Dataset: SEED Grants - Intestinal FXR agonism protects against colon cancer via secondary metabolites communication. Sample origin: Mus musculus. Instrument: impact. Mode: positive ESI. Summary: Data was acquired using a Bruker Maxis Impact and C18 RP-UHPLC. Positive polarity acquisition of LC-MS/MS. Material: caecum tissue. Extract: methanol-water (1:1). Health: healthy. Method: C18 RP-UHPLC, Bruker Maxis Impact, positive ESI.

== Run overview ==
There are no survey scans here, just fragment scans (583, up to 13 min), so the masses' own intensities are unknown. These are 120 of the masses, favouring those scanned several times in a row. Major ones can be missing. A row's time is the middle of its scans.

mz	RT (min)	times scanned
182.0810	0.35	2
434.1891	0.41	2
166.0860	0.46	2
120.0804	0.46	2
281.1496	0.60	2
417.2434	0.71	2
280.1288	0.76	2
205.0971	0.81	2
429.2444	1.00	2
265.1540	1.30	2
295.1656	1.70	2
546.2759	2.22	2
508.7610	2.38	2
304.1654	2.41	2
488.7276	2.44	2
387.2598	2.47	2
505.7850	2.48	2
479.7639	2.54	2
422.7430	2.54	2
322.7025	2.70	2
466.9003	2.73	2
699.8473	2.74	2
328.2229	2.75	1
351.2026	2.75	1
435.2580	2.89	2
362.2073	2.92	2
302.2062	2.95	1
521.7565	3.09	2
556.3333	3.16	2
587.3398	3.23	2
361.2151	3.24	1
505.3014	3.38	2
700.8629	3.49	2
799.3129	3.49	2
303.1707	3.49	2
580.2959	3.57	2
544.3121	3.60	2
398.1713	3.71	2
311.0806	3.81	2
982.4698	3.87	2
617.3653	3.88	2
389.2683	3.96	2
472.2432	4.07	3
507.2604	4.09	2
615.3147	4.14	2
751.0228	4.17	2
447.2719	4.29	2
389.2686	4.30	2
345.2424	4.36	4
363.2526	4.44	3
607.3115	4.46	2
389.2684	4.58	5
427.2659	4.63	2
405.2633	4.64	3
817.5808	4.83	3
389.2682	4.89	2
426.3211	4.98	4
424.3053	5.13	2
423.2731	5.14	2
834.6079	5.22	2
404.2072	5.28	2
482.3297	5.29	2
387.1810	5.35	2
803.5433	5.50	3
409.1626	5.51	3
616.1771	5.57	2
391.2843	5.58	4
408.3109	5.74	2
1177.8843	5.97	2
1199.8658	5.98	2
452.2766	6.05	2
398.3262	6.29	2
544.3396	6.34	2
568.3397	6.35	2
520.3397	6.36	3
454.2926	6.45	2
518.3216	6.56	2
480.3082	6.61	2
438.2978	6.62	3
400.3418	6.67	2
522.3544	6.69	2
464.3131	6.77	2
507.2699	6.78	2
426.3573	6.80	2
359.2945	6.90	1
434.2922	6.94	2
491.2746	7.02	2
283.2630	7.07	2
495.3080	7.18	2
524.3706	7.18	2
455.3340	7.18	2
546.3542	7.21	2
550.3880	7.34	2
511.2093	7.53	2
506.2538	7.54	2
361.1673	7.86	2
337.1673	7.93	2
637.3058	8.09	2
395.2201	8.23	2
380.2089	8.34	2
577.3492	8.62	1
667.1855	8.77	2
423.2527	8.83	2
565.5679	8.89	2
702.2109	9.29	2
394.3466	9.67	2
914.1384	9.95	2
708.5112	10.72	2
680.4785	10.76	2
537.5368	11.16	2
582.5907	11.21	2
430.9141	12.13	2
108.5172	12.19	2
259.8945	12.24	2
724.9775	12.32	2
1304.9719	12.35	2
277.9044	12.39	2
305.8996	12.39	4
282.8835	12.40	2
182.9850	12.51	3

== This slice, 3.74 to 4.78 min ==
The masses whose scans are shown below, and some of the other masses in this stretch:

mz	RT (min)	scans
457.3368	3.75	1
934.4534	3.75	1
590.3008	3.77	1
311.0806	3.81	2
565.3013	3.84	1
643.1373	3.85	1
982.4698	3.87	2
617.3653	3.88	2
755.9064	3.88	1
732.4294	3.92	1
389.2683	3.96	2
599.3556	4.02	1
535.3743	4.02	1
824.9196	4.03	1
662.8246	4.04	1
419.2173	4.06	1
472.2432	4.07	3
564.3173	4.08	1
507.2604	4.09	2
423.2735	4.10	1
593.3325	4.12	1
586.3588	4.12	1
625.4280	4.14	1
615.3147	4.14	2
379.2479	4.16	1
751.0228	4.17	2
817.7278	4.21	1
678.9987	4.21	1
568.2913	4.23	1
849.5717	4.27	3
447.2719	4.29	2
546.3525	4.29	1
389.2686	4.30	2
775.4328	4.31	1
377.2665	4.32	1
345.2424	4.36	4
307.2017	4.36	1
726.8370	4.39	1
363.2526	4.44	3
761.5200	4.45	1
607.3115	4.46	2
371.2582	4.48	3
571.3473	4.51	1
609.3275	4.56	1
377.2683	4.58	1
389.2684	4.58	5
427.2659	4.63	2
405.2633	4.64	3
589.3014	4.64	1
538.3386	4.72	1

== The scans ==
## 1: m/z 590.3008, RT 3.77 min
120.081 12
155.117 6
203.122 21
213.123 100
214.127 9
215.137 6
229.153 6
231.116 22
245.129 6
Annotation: The ion is C29H44N5O6S+. Class: Polypeptides.
Fragment ions:
  245.129 C14H17N2O2+
  229.153 C11H21N2O3+
  213.123 C10H17N2O3+
  155.117 C8H15N2O+
  120.081 C8H10N+

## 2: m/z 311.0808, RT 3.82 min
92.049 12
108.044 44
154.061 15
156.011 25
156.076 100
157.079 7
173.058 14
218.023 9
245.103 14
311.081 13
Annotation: Likely Sulfadimethoxine, COc1cc(NS(=O)(=O)c2ccc(N)cc2)nc(OC)n1 (C12H14N4O4S, [M+H]+). Class: Benzene and substituted derivatives.
Fragment ions:
  311.081 precursor
  245.103 C12H13N4O2+ loss of H2O2S
  218.023 C6H8N3O4S+ loss of C6H7N
  173.058 C9H7N3O+•
  156.076 C6H10N3O2+ loss of C6H5NO2S
  156.011 C6H6NO2S+ loss of C6H9N3O2
  154.061 C6H8N3O2+ loss of C6H7NO2S
  108.044 C6H6NO+
  92.049 C6H6N+
Chance of each structure for C12H14N4O4S [M+H]+:
  Sulfadimethoxine, COc1cc(NS(=O)(=O)c2ccc(N)cc2)nc(OC)n1: 79%
  sulphamoprine, COc1cc(OC)nc(NS(=O)(=O)c2ccc(N)cc2)n1: 9%
  Sulfadoxine, COc1ncnc(NS(=O)(=O)c2ccc(N)cc2)c1OC: 5%
  something else: 7%

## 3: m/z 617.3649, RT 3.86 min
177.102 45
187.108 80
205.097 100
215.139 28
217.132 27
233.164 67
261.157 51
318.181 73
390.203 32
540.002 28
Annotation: No confident formula. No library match.

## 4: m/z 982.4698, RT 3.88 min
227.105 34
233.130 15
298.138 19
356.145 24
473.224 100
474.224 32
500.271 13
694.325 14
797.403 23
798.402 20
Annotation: No confident formula. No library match.

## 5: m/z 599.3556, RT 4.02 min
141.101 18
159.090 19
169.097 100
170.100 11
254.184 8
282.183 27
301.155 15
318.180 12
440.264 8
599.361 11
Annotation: C31H47N6O6+; most likely C31H46N6O6 as [M+H]+. No structure assigned. Class: Polypeptides.
Fragment ions:
  440.264 C24H34N5O3+ loss of C7H13NO3
  318.180 C17H24N3O3+
  301.155 C17H21N2O3+
  169.097 C8H13N2O2+

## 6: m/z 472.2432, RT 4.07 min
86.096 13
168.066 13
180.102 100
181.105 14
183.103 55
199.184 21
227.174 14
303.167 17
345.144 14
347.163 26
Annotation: By mass alone: 168.066 C8H10NO3+, 86.096 C5H12N+. No confident formula. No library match.

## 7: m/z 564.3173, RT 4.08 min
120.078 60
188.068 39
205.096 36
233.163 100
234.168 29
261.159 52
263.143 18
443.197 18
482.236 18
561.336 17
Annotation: Best ion formula, uncertain: C31H42N5O5+.
Fragment ions:
  263.143 C19H19O+
  261.159 C15H21N2O2+
  233.163 C12H19N5+•
  205.096 C11H13N2O2+

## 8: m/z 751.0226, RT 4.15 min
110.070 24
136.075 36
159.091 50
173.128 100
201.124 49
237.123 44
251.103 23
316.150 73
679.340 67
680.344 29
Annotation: By mass alone: 173.128 C8H17N2O2+, 159.091 C10H11N2+, 136.075 C8H10NO+, 110.070 C5H8N3+. Often a marker: 159.091 (tryptophan immonium), 136.075 (tyrosine immonium), 110.070 (histidine immonium); isomers are possible. No confident formula. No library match.

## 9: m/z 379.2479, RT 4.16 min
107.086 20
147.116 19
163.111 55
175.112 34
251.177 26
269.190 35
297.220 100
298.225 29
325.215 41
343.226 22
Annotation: C22H35O5+; most likely C22H34O5 as [M+H]+. No structure assigned. Class: Steroids and steroid derivatives.
Fragment ions:
  343.226 C22H31O3+ loss of 2 H2O
  325.215 C22H29O2+ loss of 3 H2O
  297.220 C21H29O+
  269.190 C19H25O+
  175.112 C12H15O+
  163.111 C11H15O+
  147.116 C11H15+
  107.086 C8H11+

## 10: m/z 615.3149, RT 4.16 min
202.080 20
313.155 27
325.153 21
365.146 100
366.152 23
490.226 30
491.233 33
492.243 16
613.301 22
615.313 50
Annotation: Tentatively Urobilinogen, CCC1=C(C)C(Cc2[nH]c(Cc3[nH]c(CC4NC(=O)C(C)=C4CC)c(C)c3CCC(=O)O)c(CCC(=O)O)c2C)NC1=O (C33H44N4O6, [M+Na]+). Class: Tetrapyrroles and derivatives.
Fragment ions:
  615.313 precursor
  491.233 C32H31N2O3+
  325.153 C19H21N2O3+
  202.080 C5H13N3NaO4+
Chance of each structure for C33H44N4O6 [M+Na]+:
  Urobilinogen, CCC1=C(C)C(Cc2[nH]c(Cc3[nH]c(CC4NC(=O)C(C)=C4CC)c(C)c3CCC(=O)O)c(CCC(=O)O)c2C)NC1=O: 57%
  CCC1=C(C)C(Cc2[nH]c(Cc3[nH]c(CC4NC(=O)C(CC)=C4C)c(C)c3CCC(=O)O)c(CCC(=O)O)c2C)NC1=O: 5%
  something else: 38%

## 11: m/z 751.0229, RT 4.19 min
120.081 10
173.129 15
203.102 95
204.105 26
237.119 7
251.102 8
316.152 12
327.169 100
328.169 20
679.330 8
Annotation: By mass alone: 173.129 C8H17N2O2+. No confident formula. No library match.

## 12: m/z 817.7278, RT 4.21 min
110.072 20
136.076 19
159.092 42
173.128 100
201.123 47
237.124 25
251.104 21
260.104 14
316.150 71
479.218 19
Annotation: By mass alone: 173.128 C8H17N2O2+, 136.076 C8H10NO+. Often a marker: 136.076 (tyrosine immonium); isomers are possible. No confident formula. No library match.

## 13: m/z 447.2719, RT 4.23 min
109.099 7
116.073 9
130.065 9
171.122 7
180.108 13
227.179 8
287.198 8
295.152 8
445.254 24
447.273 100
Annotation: Best ion formula, uncertain: C24H40NaO6+. A better scan would help confirm this.

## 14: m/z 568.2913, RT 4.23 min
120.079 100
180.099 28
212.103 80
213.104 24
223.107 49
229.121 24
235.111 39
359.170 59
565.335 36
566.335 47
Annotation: No confident formula. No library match.

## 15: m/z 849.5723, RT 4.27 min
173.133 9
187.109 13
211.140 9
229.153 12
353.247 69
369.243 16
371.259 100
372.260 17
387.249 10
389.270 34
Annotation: The ion is C48H81O12+.

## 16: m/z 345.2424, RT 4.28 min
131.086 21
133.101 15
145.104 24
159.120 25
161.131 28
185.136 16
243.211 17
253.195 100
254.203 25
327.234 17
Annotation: The ion is C22H33O3+.

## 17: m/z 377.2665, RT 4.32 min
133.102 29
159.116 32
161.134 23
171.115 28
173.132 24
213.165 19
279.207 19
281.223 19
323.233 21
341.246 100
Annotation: Precursor loses 2 H2O to 341.246, 3 H2O to 323.233. By mass alone: 173.132 C13H17+. No confident formula. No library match.

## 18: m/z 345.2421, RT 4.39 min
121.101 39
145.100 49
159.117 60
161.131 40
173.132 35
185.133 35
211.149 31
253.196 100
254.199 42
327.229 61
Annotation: The ion is C22H33O3+.
Fragment ions:
  253.196 C19H25+ loss of C3H8O3
  173.132 C13H17+ loss of C9H16O3
  161.131 C12H17+ loss of C10H16O3
  159.117 C12H15+ loss of C10H18O3
  145.100 C11H13+
  121.101 C9H13+
Chance of each structure:
  Dinorhyocholic acid, CC(C(=O)O)C1CCC2C3C(O)C(O)C4CC(O)CCC4(C)C3CCC12C as [M+H-2H2O]+: 17%
  CC1C(=O)OC2CC3C4CCC5CC6OC6CC5(C)C4CCC3(C)C21 as [M+H]+: 9%
  CC1C(=O)OC2CC3C4CCC5CC(O)C(O)CC5(C)C4CCC3(C)C21 as [M+H-H2O]+: 7%
  CC(C(=O)O)C1CCC2C3CC(=O)C45CC4CCC5(C)C3CCC12C as [M+H]+: 4%
  CC1C(=O)OC2CC3C4CCC5CC(=O)CCC5(C)C4CCC3(C)C21 as [M+H]+: 4%
  something else: 59%

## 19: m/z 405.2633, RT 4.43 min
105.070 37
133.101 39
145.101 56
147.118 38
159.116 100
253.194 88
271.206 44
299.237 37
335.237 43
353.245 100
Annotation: C24H37O5+; most likely C24H36O5 as [M+H]+. No structure assigned.

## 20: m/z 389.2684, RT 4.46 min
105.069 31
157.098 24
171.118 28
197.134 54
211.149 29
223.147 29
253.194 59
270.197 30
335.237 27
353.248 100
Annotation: The ion is C24H37O4+.

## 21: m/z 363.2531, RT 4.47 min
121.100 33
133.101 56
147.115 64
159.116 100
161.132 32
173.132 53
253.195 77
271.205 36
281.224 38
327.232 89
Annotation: C22H35O4+; most likely C22H34O4 as [M+H]+. No structure assigned. Class: Steroids and steroid derivatives.
Fragment ions:
  327.232 C22H31O2+ loss of 2 H2O
  271.205 C19H27O+ loss of C3H8O3
  253.195 C19H25+
  173.132 C13H17+ loss of C9H18O4
  161.132 C12H17+
  159.116 C12H15+
  133.101 C10H13+
Chance of each structure:
  Dinorhyocholic acid, CC(C(=O)O)C1CCC2C3C(O)C(O)C4CC(O)CCC4(C)C3CCC12C as [M+H-H2O]+: 12%
  CC1C(=O)OC2CC3C4CCC5CC(O)C(O)CC5(C)C4CCC3(C)C21 as [M+H]+: 9%
  CC(C(=O)O)C1CCC2C3CCC4CC(O)CCC4(C)C3C(=O)CC12C as [M+H]+: 8%
  Dinoravicholic acid, CC(C(=O)O)C1C(O)CC2C3C(O)CC4CC(O)CCC4(C)C3CCC21C as [M+H-H2O]+: 7%
  something else: 64%

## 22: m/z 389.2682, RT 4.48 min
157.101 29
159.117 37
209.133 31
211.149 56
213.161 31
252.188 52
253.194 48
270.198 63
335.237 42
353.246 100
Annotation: C24H37O4+; most likely C24H40O6 as [M+H-2H2O]+. No structure assigned. Class: Steroids and steroid derivatives.
Fragment ions:
  353.246 C24H33O2+ loss of 2 H2O
  335.237 C24H31O+ loss of 3 H2O
  270.198 C19H26O+•
  253.194 C19H25+ loss of C5H12O4
  159.117 C12H15+
  157.101 C12H13+
Chance of each structure for C24H40O6 [M+H-2H2O]+:
  CC(CCC(=O)O)C1C(O)CC2C3C(O)C(O)C4CC(O)CCC4(C)C3CCC21C (in silico): 19%
  something else: 81%

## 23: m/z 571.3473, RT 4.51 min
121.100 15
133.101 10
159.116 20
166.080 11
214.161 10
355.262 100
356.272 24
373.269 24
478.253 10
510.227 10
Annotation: The ion is C30H51O10+. A better scan would help confirm this. Much of the strong signal is not assigned to this ion.

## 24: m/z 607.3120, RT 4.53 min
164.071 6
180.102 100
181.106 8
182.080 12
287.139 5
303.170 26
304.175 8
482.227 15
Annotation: C33H43N4O7+; most likely C33H42N4O7 as [M+H]+. No structure assigned. Class: Tetrapyrroles and derivatives.
Fragment ions:
  482.227 C26H32N3O6+ loss of C7H11NO
  303.170 C17H23N2O3+
  287.139 C16H19N2O3+
  182.080 C9H12NO3+
  180.102 C10H14NO2+
  164.071 C9H10NO2+

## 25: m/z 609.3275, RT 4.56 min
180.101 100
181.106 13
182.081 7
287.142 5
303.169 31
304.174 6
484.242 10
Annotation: C33H45N4O7+; most likely C33H44N4O7 as [M+H]+. No structure assigned. Class: Tetrapyrroles and derivatives.
Fragment ions:
  484.242 C26H34N3O6+ loss of C7H11NO
  303.169 C17H23N2O3+
  287.142 C21H19O+
  182.081 C9H12NO3+
  180.101 C10H14NO2+

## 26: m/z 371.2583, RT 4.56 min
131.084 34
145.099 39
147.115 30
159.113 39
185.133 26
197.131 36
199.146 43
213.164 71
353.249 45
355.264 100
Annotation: The ion is C24H35O3+. A better scan would help confirm this.

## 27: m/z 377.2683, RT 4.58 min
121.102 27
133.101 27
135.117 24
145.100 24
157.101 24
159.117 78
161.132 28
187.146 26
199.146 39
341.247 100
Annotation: Tentatively Norcholic acid, CC(CC(=O)O)C1CCC2C3C(O)CC4CC(O)CCC4(C)C3CC(O)C12C (C23H38O5, [M+H-H2O]+). Class: Steroids and steroid derivatives.
Fragment ions:
  341.247 C23H33O2+ loss of 2 H2O
  161.132 C12H17+
  159.117 C12H15+
  157.101 C12H13+
  145.100 C11H13+
  135.117 C10H15+
  133.101 C10H13+
  121.102 C9H13+
Chance of each structure:
  Norcholic acid, CC(CC(=O)O)C1CCC2C3C(O)CC4CC(O)CCC4(C)C3CC(O)C12C as [M+H-H2O]+: 56%
  Noravicholic acid, CC(CC(=O)O)C1C(O)CC2C3C(O)CC4CC(O)CCC4(C)C3CCC21C as [M+H-H2O]+: 6%
  CC(CC(=O)O)C1CCC2C3C=CC4CC(O)CCC4(C)C3CC(O)C12C as [M+H]+: 5%
  Norhyocholic acid, CC(CC(=O)O)C1CCC2C3C(O)C(O)C4CC(O)CCC4(C)C3CCC12C as [M+H-H2O]+: 3%
  something else: 30%

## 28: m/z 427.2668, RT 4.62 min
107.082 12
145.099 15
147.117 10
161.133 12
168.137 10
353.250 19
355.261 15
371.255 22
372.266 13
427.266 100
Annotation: By mass alone: 161.133 C12H17+. No confident formula. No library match.

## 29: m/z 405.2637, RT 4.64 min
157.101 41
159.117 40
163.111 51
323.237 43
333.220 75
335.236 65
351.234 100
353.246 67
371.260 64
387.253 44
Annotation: C24H37O5+; most likely C24H36O5 as [M+H]+. No structure assigned.

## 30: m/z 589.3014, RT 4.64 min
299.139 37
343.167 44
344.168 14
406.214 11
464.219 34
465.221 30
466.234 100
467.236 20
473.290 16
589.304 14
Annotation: C33H41N4O6+; most likely C33H40N4O6 as [M+H]+. No structure assigned. Class: Tetrapyrroles and derivatives.
Fragment ions:
  589.304 precursor
  466.234 C26H32N3O5+ loss of C7H9NO
  464.219 C28H32O6+•
  343.167 C22H21N3O+•
  299.139 C17H19N2O3+
Chance of each structure for C33H40N4O6 [M+H]+:
  C=CC1=C(C)C(CC2=NC(=Cc3[nH]c(CC4NC(=O)C(C)=C4CC)c(C)c3CCC(=O)O)C(CCC(=O)O)=C2C)NC1=O: 50%
  something else: 50%

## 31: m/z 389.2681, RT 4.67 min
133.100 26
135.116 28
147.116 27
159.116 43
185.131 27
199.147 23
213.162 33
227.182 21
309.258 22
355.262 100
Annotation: The ion is C24H37O4+.

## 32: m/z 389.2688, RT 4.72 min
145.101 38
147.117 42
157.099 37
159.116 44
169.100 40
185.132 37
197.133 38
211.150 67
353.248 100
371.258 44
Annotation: The ion is C24H37O4+. Class: Steroids and steroid derivatives.
Fragment ions:
  371.258 C24H35O3+ loss of H2O
  185.132 C14H17+
  169.100 C13H13+
  159.116 C12H15+
  147.117 C11H15+
  145.101 C11H13+

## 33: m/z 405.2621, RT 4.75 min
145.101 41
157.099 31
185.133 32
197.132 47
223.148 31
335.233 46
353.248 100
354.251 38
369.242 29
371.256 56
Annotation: Best ion formula, uncertain: C24H37O5+.

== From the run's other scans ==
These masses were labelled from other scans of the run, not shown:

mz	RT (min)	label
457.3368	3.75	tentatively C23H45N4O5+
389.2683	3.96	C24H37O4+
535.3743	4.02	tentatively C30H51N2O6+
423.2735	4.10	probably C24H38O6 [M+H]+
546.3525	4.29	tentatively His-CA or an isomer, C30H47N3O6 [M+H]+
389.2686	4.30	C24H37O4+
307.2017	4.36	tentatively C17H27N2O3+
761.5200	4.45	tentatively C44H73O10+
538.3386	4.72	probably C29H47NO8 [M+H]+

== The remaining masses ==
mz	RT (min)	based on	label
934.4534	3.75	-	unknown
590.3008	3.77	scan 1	C29H44N5O6S+
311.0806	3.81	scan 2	likely Sulfadimethoxine, C12H14N4O4S [M+H]+, often an added standard
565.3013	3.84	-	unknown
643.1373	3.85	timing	probably [2M+Na]+ of the molecule that gives 311.0806 (likely Sulfadimethoxine), often an added standard
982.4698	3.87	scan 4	unknown
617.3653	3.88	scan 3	unknown
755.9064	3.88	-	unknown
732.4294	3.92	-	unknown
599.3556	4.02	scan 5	probably C31H46N6O6 [M+H]+
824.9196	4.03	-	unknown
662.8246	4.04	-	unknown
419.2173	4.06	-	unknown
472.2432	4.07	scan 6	unknown
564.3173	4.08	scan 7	tentatively C31H42N5O5+
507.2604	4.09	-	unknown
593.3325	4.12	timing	probably [M+H]+ of the molecule that gives 615.3147 (tentatively Urobilinogen)
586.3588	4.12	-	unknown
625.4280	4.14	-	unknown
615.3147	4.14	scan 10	tentatively Urobilinogen, C33H44N4O6 [M+Na]+
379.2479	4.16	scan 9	probably C22H34O5 [M+H]+
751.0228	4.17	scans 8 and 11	unknown
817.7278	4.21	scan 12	unknown
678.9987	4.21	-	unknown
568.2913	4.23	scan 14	unknown
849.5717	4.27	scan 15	probably C48H81O12+
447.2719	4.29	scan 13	tentatively C24H40NaO6+
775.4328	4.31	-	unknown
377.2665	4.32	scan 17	unknown
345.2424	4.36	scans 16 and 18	probably C22H33O3+
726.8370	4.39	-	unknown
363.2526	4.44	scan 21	probably C22H34O4 [M+H]+
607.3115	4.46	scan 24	probably C33H42N4O7 [M+H]+
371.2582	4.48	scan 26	probably C24H35O3+
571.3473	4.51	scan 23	probably C30H51O10+ (the spectrum may be mixed)
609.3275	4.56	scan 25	probably C33H44N4O7 [M+H]+
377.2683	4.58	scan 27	tentatively Norcholic acid, C23H38O5 [M+H-H2O]+
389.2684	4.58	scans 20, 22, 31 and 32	probably C24H40O6 [M+H-2H2O]+
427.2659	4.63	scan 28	unknown
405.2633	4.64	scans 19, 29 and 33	probably C24H36O5 [M+H]+
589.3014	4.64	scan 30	probably C33H40N4O6 [M+H]+

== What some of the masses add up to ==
- At 3.81 min, 2 masses probably come from one molecule, likely Sulfadimethoxine (C12H14N4O4S), often an added standard: 311.0806 [M+H]+ and 643.1373 [2M+Na]+.
- At 4.14 min, 2 masses probably come from one molecule, tentatively Urobilinogen (C33H44N4O6): 615.3147 [M+Na]+ and 593.3325 [M+H]+.